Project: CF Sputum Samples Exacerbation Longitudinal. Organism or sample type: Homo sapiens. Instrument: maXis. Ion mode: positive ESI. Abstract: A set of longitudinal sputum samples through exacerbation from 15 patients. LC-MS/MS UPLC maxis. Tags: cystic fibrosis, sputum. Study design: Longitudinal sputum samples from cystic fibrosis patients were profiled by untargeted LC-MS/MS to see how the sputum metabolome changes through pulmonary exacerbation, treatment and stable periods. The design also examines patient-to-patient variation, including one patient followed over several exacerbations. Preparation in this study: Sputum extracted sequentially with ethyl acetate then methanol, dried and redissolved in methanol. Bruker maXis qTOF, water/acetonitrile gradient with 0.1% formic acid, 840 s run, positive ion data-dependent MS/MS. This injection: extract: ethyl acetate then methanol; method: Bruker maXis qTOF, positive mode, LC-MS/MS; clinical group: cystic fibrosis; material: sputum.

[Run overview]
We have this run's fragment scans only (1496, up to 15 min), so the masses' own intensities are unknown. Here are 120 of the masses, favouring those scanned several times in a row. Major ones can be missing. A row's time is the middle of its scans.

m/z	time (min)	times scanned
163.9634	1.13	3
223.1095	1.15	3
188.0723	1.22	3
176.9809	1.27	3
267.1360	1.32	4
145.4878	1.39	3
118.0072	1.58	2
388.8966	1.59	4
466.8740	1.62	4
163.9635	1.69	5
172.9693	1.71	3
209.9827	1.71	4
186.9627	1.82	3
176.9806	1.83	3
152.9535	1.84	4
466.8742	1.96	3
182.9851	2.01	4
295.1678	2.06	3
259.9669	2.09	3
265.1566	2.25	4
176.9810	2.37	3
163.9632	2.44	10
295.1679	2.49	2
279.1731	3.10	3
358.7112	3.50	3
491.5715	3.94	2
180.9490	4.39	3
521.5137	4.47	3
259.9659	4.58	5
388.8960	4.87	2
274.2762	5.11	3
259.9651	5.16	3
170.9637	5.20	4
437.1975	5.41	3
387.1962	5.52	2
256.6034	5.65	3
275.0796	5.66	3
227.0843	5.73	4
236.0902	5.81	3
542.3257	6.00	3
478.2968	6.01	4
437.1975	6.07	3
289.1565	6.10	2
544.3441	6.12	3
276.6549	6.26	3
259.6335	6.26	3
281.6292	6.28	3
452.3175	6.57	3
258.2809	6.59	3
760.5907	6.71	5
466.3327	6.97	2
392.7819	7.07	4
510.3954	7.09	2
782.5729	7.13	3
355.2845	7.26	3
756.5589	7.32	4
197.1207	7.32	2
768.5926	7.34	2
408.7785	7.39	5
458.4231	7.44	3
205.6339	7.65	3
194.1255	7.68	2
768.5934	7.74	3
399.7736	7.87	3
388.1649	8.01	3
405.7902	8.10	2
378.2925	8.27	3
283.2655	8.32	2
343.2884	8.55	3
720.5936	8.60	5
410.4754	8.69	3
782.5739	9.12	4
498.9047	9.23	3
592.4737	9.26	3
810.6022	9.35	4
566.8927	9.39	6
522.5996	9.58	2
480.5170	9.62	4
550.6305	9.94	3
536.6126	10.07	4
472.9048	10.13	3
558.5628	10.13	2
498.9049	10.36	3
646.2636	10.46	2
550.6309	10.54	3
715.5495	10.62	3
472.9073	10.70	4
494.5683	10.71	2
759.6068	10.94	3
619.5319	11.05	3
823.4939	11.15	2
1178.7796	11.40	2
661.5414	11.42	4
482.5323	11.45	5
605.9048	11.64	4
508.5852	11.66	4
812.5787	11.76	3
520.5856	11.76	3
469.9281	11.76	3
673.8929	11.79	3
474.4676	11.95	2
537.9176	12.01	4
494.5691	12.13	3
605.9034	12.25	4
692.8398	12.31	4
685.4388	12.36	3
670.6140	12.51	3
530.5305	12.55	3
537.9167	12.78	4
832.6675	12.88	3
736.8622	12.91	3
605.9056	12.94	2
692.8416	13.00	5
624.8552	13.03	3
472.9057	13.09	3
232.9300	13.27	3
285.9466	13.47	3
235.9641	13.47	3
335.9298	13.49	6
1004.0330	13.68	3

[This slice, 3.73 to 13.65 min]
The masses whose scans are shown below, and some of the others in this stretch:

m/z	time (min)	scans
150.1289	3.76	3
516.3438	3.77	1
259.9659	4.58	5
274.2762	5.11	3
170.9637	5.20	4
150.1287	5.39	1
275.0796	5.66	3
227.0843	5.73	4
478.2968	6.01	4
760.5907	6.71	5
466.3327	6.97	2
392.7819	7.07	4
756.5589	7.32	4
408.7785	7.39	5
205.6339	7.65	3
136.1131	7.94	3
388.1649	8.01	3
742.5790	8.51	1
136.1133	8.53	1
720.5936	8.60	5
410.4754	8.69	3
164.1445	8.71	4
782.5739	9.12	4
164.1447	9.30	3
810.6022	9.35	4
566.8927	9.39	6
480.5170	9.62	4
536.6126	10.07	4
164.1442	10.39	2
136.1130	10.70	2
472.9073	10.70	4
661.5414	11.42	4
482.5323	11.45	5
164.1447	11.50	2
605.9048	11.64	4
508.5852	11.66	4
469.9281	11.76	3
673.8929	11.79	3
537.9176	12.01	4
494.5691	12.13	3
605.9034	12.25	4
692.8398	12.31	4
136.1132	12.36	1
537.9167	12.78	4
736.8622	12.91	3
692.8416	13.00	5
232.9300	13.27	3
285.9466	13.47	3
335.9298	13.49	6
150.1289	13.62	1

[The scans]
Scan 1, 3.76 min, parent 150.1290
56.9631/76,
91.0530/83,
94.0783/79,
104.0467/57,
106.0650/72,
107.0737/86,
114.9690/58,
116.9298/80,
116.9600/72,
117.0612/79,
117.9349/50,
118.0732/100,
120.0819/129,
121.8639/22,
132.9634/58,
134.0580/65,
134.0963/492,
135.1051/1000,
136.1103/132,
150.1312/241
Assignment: The ion is C10H16N+. Confidence 1.00.

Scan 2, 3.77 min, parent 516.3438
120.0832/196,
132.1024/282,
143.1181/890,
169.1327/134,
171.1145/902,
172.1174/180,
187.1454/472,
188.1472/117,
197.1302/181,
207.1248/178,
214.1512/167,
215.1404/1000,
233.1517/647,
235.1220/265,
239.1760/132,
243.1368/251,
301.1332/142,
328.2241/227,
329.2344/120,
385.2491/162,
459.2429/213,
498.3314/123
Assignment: Ion C24H46N5O7+, likely [M+H]+ of C24H45N5O7; structure open. Confidence 0.93.

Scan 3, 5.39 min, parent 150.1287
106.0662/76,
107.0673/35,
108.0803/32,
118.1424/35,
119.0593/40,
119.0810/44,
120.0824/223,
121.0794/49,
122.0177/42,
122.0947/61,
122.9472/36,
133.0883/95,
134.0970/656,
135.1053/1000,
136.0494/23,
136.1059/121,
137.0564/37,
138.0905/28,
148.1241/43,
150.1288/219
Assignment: The ion is C10H16N+. Confidence 1.00.

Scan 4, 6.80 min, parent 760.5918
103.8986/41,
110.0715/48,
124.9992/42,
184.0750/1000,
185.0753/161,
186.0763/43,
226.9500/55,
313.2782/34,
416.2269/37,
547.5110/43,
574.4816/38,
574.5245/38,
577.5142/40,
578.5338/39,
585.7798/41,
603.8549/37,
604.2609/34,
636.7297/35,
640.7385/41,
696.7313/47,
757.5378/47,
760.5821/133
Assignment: Lipid PC 34:1 (C42H82NO8P, [M+H]+); chains and positions are not fixed. Confidence 0.99.

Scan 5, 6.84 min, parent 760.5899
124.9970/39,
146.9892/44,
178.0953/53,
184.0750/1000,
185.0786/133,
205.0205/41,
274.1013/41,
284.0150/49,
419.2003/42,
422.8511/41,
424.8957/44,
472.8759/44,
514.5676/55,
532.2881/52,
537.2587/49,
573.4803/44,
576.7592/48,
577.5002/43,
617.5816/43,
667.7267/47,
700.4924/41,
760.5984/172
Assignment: Lipid PC 34:1 (C42H82NO8P, [M+H]+); chains and positions are not fixed. Confidence 1.00.

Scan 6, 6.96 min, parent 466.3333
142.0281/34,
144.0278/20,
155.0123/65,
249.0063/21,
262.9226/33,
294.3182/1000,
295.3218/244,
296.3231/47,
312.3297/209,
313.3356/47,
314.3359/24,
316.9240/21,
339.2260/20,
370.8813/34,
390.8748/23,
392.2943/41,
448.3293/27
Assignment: Ion C23H49NO6P+, likely [M+H]+ of C23H48NO6P; structure open. Confidence 0.95.
Structure candidates for C23H48NO6P [M+H]+, most likely first: CCCCCCCCC=CCCCCCCCCNCCOP(=O)(O)OCC(O)CO (in silico): 0.09; other: 0.91

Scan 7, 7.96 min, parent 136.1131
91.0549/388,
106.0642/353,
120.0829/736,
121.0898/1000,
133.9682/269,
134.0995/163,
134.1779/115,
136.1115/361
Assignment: The ion is C9H14N+. Confidence 1.00.

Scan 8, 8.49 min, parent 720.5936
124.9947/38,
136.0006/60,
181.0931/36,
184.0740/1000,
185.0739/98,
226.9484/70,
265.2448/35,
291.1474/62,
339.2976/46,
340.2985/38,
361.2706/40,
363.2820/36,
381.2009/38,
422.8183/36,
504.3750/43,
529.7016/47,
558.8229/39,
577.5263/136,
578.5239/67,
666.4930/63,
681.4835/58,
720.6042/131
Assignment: The ion is C40H83NO7P+. Confidence 0.93.

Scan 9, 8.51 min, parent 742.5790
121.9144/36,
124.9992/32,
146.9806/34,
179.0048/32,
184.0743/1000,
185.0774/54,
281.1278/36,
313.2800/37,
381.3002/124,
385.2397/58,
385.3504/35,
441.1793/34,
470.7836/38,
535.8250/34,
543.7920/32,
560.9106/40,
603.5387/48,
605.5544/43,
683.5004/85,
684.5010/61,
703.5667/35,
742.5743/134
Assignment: The ion is C40H82NNaO7P+. Another ion of the same compound would help confirm this. Confidence 0.91.

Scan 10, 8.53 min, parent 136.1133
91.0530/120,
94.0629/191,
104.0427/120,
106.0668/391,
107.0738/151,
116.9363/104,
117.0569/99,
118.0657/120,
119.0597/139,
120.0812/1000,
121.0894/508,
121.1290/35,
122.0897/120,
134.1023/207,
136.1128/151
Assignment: The ion is C9H14N+. Confidence 1.00.

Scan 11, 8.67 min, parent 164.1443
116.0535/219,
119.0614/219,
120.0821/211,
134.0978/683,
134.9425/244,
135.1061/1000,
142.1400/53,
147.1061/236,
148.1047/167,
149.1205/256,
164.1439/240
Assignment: Ion C11H18N+, likely [M+H]+ of C11H17N; structure open. Confidence 0.91.
Structure candidates, most likely first: ethyl-dimethyl-(4-methylphenyl)azanium, CC[N+](C)(C)c1ccc(C)cc1 as [M]+: 0.06; N-ethyl-N,2,6-trimethylaniline, CCN(C)c1c(C)cccc1C as [M+H]+: 0.06; 2-butan-2-yl-4,5-dimethylpyridine, CCC(C)c1cc(C)c(C)cn1 as [M+H]+: 0.04; other: 0.84

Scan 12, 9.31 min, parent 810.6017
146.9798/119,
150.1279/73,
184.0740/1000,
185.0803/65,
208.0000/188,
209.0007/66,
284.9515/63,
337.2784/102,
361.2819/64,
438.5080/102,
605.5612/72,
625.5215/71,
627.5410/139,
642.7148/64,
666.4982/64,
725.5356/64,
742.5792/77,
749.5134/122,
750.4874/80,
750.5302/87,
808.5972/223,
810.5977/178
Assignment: The ion is C44H86NNaO8P+. Another ion of the same compound would help confirm this. Confidence 0.95.

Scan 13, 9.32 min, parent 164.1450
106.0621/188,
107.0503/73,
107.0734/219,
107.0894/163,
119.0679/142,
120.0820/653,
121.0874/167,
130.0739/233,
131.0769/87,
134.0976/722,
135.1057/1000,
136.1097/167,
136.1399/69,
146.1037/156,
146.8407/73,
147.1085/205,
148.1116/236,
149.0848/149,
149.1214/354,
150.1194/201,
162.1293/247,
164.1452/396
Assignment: Ion C11H18N+, likely [M+H]+ of C11H17N; structure open. Confidence 0.94.

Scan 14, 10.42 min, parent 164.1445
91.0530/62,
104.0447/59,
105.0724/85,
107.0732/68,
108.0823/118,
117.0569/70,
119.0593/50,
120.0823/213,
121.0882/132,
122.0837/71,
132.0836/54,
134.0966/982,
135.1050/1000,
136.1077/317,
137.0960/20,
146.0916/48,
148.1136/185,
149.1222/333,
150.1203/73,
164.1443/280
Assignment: Ion C11H18N+, likely [M+H]+ of C11H17N; structure open. Confidence 0.98.

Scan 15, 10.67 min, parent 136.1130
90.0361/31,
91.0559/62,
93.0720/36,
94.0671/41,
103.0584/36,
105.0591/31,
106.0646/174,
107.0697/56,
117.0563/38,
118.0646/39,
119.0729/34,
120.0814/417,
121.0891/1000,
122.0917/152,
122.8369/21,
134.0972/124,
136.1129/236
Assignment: The ion is C9H14N+. Confidence 1.00.

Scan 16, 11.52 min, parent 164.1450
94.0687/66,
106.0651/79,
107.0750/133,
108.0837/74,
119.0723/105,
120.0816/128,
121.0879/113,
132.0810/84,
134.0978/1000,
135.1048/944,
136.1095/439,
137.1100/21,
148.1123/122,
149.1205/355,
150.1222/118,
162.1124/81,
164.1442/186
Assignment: Ion C11H18N+, likely [M+H]+ of C11H17N; structure open. Confidence 0.98.

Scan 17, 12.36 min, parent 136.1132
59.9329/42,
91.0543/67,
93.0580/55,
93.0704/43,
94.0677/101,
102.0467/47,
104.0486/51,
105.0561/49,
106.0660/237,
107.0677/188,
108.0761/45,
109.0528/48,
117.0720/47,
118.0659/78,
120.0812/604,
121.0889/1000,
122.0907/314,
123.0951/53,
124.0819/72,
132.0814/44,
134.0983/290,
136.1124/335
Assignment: The ion is C9H14N+. Confidence 1.00.

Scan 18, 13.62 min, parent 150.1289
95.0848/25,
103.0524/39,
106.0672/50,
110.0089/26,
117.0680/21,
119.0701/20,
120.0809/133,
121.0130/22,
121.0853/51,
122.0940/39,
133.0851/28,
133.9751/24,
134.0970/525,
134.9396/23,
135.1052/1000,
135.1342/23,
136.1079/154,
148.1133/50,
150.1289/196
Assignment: The ion is C10H16N+. Confidence 1.00.

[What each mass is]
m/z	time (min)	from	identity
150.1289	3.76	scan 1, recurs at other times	C10H16N+ (perhaps background, or a peak's tail)
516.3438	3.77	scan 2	probably C24H45N5O7 [M+H]+
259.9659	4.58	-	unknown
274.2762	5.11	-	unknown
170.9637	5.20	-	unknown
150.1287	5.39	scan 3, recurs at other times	C10H16N+ (perhaps background, or a peak's tail)
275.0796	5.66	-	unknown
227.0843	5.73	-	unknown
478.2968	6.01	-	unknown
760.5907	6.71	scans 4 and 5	PC 34:1, C42H82NO8P [M+H]+
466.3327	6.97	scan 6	probably C23H48NO6P [M+H]+
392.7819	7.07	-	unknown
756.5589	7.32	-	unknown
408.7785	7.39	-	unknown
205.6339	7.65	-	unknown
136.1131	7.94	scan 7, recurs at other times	C9H14N+ (perhaps background, or a peak's tail)
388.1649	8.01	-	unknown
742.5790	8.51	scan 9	probably C40H82NNaO7P+
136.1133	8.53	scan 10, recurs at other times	C9H14N+ (perhaps background, or a peak's tail)
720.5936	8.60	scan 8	C40H83NO7P+
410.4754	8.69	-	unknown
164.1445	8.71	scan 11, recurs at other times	probably C11H17N [M+H]+ (perhaps background, or a peak's tail)
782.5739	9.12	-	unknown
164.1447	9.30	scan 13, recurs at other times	probably C11H17N [M+H]+ (perhaps background, or a peak's tail)
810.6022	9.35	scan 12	probably C44H86NNaO8P+
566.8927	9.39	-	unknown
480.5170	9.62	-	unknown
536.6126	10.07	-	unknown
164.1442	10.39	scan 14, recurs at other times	probably C11H17N [M+H]+ (perhaps background, or a peak's tail)
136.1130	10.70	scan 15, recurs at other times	C9H14N+ (perhaps background, or a peak's tail)
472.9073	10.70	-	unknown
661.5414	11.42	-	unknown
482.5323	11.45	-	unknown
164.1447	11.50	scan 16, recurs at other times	probably C11H17N [M+H]+ (perhaps background, or a peak's tail)
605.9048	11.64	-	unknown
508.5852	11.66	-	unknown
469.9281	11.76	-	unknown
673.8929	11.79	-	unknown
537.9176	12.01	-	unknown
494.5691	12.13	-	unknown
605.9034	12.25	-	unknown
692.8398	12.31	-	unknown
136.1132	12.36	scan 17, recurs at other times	C9H14N+ (perhaps background, or a peak's tail)
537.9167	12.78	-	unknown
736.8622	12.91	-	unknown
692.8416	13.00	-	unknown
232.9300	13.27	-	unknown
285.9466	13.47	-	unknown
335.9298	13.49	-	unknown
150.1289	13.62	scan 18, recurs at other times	C10H16N+ (perhaps background, or a peak's tail)